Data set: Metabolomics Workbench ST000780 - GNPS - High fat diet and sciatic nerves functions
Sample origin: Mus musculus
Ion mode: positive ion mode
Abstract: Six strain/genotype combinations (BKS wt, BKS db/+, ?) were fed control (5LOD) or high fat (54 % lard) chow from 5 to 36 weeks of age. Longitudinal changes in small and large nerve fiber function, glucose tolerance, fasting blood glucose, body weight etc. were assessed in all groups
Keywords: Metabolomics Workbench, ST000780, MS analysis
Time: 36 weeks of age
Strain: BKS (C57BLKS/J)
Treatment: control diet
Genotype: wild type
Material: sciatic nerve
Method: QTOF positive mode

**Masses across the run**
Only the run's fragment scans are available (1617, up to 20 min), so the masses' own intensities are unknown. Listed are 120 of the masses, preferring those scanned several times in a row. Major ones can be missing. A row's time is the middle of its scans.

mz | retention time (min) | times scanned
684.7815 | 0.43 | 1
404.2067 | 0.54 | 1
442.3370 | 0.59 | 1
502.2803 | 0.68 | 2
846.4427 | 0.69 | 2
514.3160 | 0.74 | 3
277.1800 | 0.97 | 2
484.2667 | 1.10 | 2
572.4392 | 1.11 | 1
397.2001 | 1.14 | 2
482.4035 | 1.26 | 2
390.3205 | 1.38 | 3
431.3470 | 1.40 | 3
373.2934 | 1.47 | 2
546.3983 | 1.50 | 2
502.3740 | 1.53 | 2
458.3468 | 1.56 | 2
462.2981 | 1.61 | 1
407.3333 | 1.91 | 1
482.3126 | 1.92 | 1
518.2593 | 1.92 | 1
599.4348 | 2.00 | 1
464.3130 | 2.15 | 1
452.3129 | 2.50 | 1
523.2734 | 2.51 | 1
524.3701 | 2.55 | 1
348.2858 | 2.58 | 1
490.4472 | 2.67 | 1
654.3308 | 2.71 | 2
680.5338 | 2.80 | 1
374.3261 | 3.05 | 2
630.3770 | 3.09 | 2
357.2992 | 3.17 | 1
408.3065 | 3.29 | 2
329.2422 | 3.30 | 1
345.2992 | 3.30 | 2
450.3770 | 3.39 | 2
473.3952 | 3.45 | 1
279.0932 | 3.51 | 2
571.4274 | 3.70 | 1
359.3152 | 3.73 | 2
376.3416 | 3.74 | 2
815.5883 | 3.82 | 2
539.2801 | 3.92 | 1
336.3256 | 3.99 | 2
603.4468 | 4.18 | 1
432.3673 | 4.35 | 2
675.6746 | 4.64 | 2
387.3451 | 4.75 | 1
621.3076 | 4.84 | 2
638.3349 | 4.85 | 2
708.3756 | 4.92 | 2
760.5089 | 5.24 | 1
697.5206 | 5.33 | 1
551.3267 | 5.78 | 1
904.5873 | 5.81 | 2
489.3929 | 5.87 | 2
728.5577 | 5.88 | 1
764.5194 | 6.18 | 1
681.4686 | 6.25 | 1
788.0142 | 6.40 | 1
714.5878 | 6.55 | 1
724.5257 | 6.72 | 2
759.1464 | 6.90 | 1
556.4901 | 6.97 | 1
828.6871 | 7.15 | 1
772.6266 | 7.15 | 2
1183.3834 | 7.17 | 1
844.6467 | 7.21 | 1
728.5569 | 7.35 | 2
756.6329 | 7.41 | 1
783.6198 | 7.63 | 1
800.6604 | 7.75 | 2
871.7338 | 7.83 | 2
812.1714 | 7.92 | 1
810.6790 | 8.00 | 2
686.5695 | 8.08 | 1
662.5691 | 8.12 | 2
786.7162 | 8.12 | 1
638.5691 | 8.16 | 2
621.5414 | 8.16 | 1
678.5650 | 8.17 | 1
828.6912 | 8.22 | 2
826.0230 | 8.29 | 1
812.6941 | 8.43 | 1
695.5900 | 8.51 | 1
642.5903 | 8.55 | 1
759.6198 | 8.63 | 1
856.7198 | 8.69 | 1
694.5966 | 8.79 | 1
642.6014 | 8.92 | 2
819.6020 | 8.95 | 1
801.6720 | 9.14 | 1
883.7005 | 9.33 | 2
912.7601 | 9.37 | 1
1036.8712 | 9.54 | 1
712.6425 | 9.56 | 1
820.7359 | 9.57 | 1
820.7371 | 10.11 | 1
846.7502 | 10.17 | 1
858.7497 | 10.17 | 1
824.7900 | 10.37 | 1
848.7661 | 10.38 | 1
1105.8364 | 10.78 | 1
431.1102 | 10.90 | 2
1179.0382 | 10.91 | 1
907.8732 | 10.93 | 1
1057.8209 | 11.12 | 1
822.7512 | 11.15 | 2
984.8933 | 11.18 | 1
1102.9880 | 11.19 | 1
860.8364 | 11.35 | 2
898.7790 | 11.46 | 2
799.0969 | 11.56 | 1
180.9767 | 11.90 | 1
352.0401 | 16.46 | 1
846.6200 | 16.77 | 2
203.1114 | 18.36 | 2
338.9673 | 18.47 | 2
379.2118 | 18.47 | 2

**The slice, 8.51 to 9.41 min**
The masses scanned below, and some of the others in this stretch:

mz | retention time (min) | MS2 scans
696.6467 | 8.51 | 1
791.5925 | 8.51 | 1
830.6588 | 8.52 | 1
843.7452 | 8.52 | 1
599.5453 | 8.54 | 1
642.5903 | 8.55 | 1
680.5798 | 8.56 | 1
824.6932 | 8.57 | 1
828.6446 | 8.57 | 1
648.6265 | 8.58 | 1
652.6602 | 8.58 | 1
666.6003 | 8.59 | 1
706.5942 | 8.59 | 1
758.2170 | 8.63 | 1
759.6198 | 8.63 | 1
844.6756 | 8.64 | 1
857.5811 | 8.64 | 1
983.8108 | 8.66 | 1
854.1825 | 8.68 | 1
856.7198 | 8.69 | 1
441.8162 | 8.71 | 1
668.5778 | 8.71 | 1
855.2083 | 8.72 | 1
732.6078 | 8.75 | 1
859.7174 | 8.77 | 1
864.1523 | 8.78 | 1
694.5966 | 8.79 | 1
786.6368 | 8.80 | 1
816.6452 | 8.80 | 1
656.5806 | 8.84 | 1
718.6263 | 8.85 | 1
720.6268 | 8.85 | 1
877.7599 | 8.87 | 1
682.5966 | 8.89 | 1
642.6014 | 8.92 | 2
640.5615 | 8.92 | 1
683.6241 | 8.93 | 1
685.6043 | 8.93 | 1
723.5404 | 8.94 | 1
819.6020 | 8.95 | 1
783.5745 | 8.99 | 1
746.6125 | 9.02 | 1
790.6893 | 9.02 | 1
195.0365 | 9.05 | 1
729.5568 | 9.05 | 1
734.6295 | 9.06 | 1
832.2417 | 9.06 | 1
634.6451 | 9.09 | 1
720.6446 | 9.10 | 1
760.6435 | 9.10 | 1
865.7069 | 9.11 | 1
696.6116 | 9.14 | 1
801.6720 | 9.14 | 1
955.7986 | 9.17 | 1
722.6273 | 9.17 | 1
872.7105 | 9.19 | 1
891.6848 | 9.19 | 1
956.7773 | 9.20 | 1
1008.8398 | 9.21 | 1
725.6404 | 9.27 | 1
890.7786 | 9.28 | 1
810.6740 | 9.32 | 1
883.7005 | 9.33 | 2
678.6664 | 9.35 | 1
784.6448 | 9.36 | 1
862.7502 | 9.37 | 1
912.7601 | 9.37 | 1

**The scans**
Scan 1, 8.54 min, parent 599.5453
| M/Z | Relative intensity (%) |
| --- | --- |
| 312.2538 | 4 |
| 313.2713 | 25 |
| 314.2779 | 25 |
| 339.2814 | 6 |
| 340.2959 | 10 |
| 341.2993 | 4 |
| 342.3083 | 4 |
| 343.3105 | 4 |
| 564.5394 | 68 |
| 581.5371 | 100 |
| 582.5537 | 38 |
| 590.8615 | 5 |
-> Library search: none. Tentative formulas, best first: C39H71N2O2+ 0.69. The first would be C39H70N2O2 as [M+H]+. If C39H71N2O2+: assigned product ions: 581.5371 C39H69N2O+, 343.3105 C23H39N2+. Precursor loses H2O to 581.5371.

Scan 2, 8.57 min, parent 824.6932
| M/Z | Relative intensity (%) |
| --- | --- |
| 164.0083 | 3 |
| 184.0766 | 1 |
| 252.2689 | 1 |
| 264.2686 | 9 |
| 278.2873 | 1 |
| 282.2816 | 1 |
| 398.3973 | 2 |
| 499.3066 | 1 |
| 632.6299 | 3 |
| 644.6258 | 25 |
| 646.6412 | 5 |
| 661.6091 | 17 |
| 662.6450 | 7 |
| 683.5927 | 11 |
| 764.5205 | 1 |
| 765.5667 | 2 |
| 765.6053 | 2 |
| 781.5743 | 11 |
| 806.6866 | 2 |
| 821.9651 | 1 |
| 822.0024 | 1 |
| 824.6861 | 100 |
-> Level 3: HexCer 18:1;O2/25:1 | C49H93NO8 | [M+H]+.
Assigned peaks: 806.6866 = C49H92NO7+ loss of H2O | 662.6450 = C43H84NO3+ | 661.6091 = C43H81O4+ | 646.6412 = C47H82+• | 644.6258 = C47H80+• | 632.6299 = C46H80+• | 398.3973 = C25H52NO2+ | 264.2686 = C18H34N+ | 252.2689 = C17H34N+ | 184.0766 = C12H10NO+

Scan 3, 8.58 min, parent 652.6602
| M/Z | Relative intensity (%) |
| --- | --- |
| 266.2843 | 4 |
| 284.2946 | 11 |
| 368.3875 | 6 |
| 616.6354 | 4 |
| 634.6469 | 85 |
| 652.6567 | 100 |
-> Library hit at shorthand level: Cer 42:0;O2 | C42H85NO3 | [M+H]+. Compound class: ceramide.
Assigned peaks: 652.6567 = C42H86NO3+ precursor | 634.6469 = C42H84NO2+ loss of H2O | 616.6354 = C42H82NO+ loss of 2 H2O | 368.3875 = C24H50NO+ | 284.2946 = C18H38NO+ | 266.2843 = C18H36N+

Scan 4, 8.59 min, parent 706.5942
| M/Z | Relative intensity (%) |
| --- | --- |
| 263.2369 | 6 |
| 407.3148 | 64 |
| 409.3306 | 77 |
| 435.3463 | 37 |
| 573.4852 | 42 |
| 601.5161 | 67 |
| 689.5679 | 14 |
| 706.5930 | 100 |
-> Level 3: TG 40:3 | C43H76O6 | [M+NH4]+.
Assigned peaks: 706.5930 = C43H80NO6+ precursor | 689.5679 = C43H77O6+ loss of NH3 | 601.5161 = C39H69O4+ | 573.4852 = C37H65O4+ | 435.3463 = C27H47O4+ | 409.3306 = C25H45O4+ | 407.3148 = C25H43O4+ | 263.2369 = C18H31O+

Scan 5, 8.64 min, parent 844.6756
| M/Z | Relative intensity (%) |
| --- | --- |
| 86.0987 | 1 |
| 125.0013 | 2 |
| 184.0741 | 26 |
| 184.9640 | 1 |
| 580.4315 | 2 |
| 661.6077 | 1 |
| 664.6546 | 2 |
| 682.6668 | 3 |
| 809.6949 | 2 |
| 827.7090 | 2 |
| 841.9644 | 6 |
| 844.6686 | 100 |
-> [M+H]+ of PC 40:1, C48H94NO8P (rule-based lipid annotation).
Assigned peaks: 580.4315 = C30H63NO7P+ | 184.0741 = C5H15NO4P+

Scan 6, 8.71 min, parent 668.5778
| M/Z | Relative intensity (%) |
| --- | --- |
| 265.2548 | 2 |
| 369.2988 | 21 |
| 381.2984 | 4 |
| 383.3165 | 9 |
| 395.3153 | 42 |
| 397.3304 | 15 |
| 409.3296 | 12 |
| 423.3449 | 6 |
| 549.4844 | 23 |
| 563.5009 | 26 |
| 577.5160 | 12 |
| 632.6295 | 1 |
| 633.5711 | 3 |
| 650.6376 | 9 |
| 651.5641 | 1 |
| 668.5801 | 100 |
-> Tentative composition C40H78NO6+.
Assigned peaks: 668.5801 = C40H78NO6+ precursor | 577.5160 = C37H69O4+ loss of C3H9NO2 | 563.5009 = C36H67O4+ | 423.3449 = C26H47O4+ | 409.3296 = C25H45O4+ | 397.3304 = C24H45O4+ | 395.3153 = C24H43O4+ | 383.3165 = C23H43O4+ | 381.2984 = C23H41O4+ | 369.2988 = C22H41O4+ | 265.2548 = C18H33O+

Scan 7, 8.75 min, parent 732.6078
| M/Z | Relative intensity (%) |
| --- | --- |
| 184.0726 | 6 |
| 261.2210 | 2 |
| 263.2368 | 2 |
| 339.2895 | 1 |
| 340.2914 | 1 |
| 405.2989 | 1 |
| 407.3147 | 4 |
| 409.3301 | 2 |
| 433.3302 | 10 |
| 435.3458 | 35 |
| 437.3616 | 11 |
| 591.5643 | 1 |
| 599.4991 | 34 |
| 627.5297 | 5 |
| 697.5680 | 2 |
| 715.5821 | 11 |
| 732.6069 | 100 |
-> [M+NH4]+ of TG 42:4, C45H78O6 (rule-based lipid annotation).
Assigned peaks: 732.6069 = C45H82NO6+ precursor | 437.3616 = C27H49O4+ | 435.3458 = C27H47O4+ | 433.3302 = C27H45O4+ | 409.3301 = C25H45O4+ | 407.3147 = C25H43O4+ | 263.2368 = C18H31O+ | 261.2210 = C18H29O+

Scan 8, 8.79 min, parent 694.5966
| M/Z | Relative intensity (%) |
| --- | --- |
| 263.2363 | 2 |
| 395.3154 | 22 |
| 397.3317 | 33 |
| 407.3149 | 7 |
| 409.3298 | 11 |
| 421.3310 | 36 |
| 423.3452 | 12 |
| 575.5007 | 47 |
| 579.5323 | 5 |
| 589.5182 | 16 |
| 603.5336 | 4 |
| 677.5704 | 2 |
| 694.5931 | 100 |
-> triacylglycerol; TG 39:2; C42H76O6; [M+NH4]+.
Assigned peaks: 694.5931 = C42H80NO6+ precursor | 677.5704 = C42H77O6+ loss of NH3 | 603.5336 = C39H71O4+ loss of C3H9NO2 | 589.5182 = C38H69O4+ | 579.5323 = C37H71O4+ | 575.5007 = C37H67O4+ | 423.3452 = C26H47O4+ | 421.3310 = C26H45O4+ | 409.3298 = C25H45O4+ | 407.3149 = C25H43O4+ | 397.3317 = C24H45O4+ | 395.3154 = C24H43O4+ | 263.2363 = C18H31O+

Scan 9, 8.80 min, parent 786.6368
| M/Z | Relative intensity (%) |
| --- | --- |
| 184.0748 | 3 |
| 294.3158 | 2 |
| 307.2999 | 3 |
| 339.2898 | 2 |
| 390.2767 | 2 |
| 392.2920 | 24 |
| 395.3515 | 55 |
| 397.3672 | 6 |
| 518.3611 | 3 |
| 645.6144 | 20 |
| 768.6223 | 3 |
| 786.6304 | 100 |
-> Precursor ion composition C45H89NO7P+; no structure assigned.
Assigned peaks: 786.6304 = C45H89NO7P+ precursor | 768.6223 = C45H87NO6P+ loss of H2O | 518.3611 = C27H53NO6P+ | 397.3672 = C25H49O3+ | 395.3515 = C25H47O3+ | 392.2920 = C20H43NO4P+ | 390.2767 = C20H41NO4P+ | 307.2999 = C21H39O+

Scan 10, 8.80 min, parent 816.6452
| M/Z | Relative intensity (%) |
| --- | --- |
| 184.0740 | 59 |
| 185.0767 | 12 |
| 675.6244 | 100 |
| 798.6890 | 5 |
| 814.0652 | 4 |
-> Formula only (level 4): ion C46H91NO8P+; adduct uncertain.
Assigned peaks: 184.0740 = C5H15NO4P+

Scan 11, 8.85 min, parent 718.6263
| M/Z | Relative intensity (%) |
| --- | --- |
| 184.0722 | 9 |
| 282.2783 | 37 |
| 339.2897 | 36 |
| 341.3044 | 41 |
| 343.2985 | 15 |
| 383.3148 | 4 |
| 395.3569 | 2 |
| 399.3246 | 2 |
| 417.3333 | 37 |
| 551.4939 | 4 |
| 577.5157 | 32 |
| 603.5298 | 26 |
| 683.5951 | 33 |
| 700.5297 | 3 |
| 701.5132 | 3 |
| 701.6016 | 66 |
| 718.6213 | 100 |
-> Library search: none. Tentative formulas, best first: C43H85NNaO5+ 0.19. Precursor loses NH3 to 701.6016, H2O + NH3 to 683.5951.

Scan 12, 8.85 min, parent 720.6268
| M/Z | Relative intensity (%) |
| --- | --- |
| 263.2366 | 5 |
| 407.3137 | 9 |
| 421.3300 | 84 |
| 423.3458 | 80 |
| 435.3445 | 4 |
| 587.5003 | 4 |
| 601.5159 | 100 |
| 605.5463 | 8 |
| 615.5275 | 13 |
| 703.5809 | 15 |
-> Tentative composition C45H84NO5+. What was isolated is the M+2 isotope of that ion. Estimated probability 0.52.

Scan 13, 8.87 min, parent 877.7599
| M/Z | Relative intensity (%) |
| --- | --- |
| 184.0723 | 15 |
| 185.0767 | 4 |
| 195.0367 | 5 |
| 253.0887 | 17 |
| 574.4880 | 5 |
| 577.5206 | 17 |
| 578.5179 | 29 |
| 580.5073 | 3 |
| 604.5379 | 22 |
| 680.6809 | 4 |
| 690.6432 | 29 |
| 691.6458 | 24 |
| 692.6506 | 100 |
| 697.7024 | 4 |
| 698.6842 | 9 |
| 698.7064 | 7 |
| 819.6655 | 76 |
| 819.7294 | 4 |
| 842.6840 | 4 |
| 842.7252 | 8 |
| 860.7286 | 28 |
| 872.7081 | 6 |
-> Tentative composition C53H101N2O7+. This ion alone may not settle the call.

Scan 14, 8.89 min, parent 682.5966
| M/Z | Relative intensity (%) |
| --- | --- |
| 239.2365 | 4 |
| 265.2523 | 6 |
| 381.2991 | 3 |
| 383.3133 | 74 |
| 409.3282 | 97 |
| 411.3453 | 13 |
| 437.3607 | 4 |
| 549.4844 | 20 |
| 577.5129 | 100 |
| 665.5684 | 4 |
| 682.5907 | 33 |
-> Lipid: TG 38:1 (C41H76O6, [M+NH4]+). Only the total of carbons and double bonds is known.
Assigned peaks: 437.3607 = C27H49O4+ | 411.3453 = C25H47O4+ | 383.3133 = C23H43O4+ | 265.2523 = C18H33O+

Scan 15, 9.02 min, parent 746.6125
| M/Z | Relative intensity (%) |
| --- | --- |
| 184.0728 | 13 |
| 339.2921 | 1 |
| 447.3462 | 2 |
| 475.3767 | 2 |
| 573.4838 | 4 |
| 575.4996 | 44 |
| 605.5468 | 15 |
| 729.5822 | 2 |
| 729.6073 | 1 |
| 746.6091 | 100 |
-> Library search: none. Tentative formulas, best first: C41H85N3O6P+ 0.57. The first would be C41H84N3O6P as [M+H]+.

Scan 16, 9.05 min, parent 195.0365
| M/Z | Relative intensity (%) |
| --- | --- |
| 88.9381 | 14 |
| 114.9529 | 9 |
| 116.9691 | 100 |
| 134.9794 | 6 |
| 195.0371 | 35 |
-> Likely inorganic or metal-containing ion. Estimated probability 0.80.

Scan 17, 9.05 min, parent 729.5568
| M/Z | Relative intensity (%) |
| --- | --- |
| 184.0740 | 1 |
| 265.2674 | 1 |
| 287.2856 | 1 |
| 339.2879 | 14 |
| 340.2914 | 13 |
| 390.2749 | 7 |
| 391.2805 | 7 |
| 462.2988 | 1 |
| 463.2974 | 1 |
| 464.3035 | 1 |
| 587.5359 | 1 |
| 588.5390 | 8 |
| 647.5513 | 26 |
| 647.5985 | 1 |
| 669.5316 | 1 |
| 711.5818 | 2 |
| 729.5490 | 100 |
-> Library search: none. Tentative formulas, best first: C40H78N2O7P+ 0.09. Precursor loses C2H8NO4P to 588.5390.

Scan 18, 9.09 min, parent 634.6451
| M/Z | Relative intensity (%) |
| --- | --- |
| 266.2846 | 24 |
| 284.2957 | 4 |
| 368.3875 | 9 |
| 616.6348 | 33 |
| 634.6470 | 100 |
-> The ion is C42H84NO2+. Estimated probability 1.00.
Assigned peaks: 634.6470 = C42H84NO2+ precursor | 368.3875 = C24H50NO+ | 284.2957 = C18H38NO+ | 266.2846 = C18H36N+

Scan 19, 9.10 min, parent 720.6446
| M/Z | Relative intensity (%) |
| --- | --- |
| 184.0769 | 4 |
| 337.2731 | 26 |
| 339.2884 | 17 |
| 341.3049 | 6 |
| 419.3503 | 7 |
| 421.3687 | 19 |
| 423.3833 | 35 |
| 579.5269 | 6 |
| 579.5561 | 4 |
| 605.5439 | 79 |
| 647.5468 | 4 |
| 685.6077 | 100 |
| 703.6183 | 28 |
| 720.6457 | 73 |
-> [M+NH4]+ of DG 42:3, C45H82O5 (rule-based lipid annotation).
Assigned peaks: 720.6457 = C45H86NO5+ precursor | 423.3833 = C27H51O3+ | 421.3687 = C27H49O3+ | 419.3503 = C27H47O3+ | 341.3049 = C21H41O3+ | 339.2884 = C21H39O3+ | 337.2731 = C21H37O3+ | 184.0769 = C12H10NO+

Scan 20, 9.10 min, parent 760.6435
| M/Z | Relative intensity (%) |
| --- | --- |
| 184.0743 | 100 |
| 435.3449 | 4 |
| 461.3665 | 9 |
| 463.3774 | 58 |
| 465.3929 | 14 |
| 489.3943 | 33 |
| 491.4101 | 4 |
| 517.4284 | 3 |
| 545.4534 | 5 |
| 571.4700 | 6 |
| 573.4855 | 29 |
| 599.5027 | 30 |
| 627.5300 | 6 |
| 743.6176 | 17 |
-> [M+NH4]+ of TG 44:4, C47H82O6 (rule-based lipid annotation). Only the total of carbons and double bonds is known.
Assigned peaks: 743.6176 = C47H83O6+ loss of NH3 | 599.5027 = C39H67O4+ | 573.4855 = C37H65O4+ | 571.4700 = C37H63O4+ | 545.4534 = C35H61O4+ | 489.3943 = C31H53O4+ | 465.3929 = C29H53O4+ | 463.3774 = C29H51O4+ | 461.3665 = C29H49O4+

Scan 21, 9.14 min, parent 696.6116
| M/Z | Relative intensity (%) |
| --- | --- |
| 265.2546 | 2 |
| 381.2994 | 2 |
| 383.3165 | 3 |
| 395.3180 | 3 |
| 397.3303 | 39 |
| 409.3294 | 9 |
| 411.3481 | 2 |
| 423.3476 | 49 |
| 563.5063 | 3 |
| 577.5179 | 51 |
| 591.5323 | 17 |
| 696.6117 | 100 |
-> Level 3: TG 39:1 | C42H78O6 | [M+NH4]+.
Assigned peaks: 696.6117 = C42H82NO6+ precursor | 591.5323 = C38H71O4+ | 577.5179 = C37H69O4+ | 563.5063 = C36H67O4+ | 423.3476 = C26H47O4+ | 409.3294 = C25H45O4+ | 397.3303 = C24H45O4+ | 395.3180 = C24H43O4+ | 383.3165 = C23H43O4+

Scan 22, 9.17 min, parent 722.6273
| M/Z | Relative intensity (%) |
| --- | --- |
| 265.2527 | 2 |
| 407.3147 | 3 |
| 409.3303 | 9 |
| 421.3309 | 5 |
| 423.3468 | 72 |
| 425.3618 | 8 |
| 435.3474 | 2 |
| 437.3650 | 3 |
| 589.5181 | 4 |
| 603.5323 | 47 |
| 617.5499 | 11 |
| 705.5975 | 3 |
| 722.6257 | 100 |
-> Lipid: TG 41:2 (C44H80O6, [M+NH4]+).
Assigned peaks: 722.6257 = C44H84NO6+ precursor | 617.5499 = C40H73O4+ | 603.5323 = C39H71O4+ | 589.5181 = C38H69O4+ | 425.3618 = C26H49O4+ | 423.3468 = C26H47O4+ | 421.3309 = C26H45O4+ | 409.3303 = C25H45O4+

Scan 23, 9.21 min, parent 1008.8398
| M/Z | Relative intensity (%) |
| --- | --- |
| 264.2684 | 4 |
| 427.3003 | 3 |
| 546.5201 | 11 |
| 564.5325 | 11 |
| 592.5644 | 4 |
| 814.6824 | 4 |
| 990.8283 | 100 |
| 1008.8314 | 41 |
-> C60H114NO10+; most likely C60H113NO10 as [M+H]+. No structure assigned. Estimated probability 0.98. Likely class: Sphingolipids.
Assigned peaks: 990.8283 = C60H112NO9+ loss of H2O | 592.5644 = C38H74NO3+ | 564.5325 = C36H70NO3+ | 264.2684 = C18H34N+
Chance of each structure for C60H113NO10 [M+H]+: CCCCCCC=CCCCCCCCCCC(=O)OC1C(OCC(NC(=O)C(O)CCCCCCCCCCCCCCCC)C(O)C=CCCCCCCCCCCCCC)OC(CO)C(O)C1O 50% | not listed 50%

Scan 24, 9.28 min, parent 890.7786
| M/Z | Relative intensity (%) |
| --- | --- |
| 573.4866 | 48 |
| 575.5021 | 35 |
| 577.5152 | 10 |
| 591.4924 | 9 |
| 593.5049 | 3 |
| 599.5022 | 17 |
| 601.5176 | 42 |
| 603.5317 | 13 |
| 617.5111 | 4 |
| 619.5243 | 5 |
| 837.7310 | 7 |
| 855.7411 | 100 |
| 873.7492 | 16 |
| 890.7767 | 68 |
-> C55H104NO7+; most likely C55H100O7 as [M+NH4]+. No structure assigned. Estimated probability 0.97. Likely class: Glycerolipids.
Assigned peaks: 890.7767 = C55H104NO7+ precursor | 873.7492 = C55H101O7+ loss of NH3 | 855.7411 = C55H99O6+ loss of H2O + NH3 | 837.7310 = C55H97O5+ loss of 2 H2O + NH3 | 617.5111 = C39H69O5+ | 603.5317 = C39H71O4+ | 601.5176 = C39H69O4+ | 575.5021 = C37H67O4+ | 573.4866 = C37H65O4+

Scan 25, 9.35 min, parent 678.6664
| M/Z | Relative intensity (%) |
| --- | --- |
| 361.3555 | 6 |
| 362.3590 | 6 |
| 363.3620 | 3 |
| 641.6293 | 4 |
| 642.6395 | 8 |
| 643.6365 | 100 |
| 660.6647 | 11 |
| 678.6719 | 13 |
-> Tentatively the lipid Cer 44:1;O2 (C44H87NO3, [M+H]+). Estimated probability 0.65.
Assigned peaks: 678.6719 = C44H88NO3+ precursor | 660.6647 = C44H86NO2+ loss of H2O | 643.6365 = C44H83O2+ loss of H2O + NH3

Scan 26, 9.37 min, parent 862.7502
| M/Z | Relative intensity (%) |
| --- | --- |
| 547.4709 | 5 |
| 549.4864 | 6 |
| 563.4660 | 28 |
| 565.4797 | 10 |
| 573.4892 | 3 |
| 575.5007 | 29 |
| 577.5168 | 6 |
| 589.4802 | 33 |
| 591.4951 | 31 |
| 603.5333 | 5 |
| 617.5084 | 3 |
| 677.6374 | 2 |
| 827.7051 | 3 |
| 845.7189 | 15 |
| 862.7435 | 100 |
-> C53H100NO7+; most likely C53H96O7 as [M+NH4]+. No structure assigned. Estimated probability 0.99. Likely class: Glycerolipids.
Assigned peaks: 862.7435 = C53H100NO7+ precursor | 845.7189 = C53H97O7+ loss of NH3 | 603.5333 = C39H71O4+ | 591.4951 = C37H67O5+ | 589.4802 = C37H65O5+ | 577.5168 = C37H69O4+ | 575.5007 = C37H67O4+ | 573.4892 = C37H65O4+ | 565.4797 = C35H65O5+ | 563.4660 = C35H63O5+ | 549.4864 = C35H65O4+ | 547.4709 = C35H63O4+

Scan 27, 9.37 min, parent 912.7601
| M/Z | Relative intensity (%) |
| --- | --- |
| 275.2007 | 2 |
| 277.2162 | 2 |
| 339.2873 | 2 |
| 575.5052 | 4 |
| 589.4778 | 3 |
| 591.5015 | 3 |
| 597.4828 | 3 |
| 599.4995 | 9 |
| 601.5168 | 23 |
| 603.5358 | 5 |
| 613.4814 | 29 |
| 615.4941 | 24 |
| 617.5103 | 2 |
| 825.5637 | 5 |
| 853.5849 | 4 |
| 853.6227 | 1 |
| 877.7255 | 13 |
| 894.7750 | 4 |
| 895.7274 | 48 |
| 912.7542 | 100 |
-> Formula only (level 4): ion C57H102NO7+; adduct uncertain.
Assigned peaks: 877.7255 = C57H97O6+ loss of H2O + NH3 | 617.5103 = C39H69O5+ | 613.4814 = C39H65O5+ | 603.5358 = C39H71O4+ | 601.5168 = C39H69O4+ | 591.5015 = C37H67O5+ | 575.5052 = C37H67O4+ | 277.2162 = C18H29O2+ | 275.2007 = C18H27O2+

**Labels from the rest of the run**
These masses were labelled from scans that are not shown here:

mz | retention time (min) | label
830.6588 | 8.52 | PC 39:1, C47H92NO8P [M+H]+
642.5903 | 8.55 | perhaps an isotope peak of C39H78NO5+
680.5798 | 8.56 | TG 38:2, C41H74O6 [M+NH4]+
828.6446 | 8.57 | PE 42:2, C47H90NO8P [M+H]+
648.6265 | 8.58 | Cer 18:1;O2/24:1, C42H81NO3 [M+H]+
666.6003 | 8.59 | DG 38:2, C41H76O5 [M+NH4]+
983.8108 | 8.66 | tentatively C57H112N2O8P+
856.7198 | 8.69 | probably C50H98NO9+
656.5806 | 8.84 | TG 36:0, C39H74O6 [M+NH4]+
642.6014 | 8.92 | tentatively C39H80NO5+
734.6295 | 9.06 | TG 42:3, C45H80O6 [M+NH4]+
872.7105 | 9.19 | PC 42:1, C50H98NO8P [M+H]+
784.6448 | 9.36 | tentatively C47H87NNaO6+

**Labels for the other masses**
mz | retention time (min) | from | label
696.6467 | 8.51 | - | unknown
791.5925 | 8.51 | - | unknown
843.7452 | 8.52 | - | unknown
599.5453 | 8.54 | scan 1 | unknown
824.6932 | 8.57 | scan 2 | HexCer 18:1;O2/25:1, C49H93NO8 [M+H]+
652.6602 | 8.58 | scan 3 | putatively Cer 42:0;O2, C42H85NO3 [M+H]+
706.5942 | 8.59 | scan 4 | TG 40:3, C43H76O6 [M+NH4]+
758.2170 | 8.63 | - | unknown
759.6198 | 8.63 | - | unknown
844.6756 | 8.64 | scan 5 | PC 40:1, C48H94NO8P [M+H]+
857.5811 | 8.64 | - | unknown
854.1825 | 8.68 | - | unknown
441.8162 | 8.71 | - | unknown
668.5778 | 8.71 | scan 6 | tentatively C40H78NO6+
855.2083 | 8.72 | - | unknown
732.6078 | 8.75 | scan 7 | TG 42:4, C45H78O6 [M+NH4]+
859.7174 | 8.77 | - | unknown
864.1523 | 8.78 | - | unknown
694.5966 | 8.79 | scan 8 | TG 39:2, C42H76O6 [M+NH4]+
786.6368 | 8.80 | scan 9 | C45H89NO7P+
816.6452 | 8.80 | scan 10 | C46H91NO8P+
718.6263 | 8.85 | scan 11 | unknown
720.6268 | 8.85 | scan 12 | perhaps an isotope peak of C45H84NO5+
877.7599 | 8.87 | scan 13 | tentatively C53H101N2O7+
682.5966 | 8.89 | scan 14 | TG 38:1, C41H76O6 [M+NH4]+
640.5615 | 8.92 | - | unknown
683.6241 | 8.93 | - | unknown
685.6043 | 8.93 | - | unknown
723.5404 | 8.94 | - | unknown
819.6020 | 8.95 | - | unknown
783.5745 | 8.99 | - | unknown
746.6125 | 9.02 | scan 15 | unknown
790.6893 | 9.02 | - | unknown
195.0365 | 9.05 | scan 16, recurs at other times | probably an inorganic or metal-containing ion (perhaps background, or a peak's tail)
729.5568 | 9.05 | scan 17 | unknown
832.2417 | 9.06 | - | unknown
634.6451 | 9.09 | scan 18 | C42H84NO2+
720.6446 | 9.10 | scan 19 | DG 42:3, C45H82O5 [M+NH4]+
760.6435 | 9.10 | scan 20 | TG 44:4, C47H82O6 [M+NH4]+
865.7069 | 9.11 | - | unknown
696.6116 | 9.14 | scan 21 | TG 39:1, C42H78O6 [M+NH4]+
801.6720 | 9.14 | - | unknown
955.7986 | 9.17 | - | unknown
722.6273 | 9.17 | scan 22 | TG 41:2, C44H80O6 [M+NH4]+
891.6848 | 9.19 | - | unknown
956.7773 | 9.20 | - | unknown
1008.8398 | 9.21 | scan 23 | probably C60H113NO10 [M+H]+
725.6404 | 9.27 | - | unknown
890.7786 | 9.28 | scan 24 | probably C55H100O7 [M+NH4]+
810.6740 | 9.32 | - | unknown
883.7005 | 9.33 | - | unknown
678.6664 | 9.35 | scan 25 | tentatively Cer 44:1;O2, C44H87NO3 [M+H]+
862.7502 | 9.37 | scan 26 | probably C53H96O7 [M+NH4]+
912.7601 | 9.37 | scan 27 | C57H102NO7+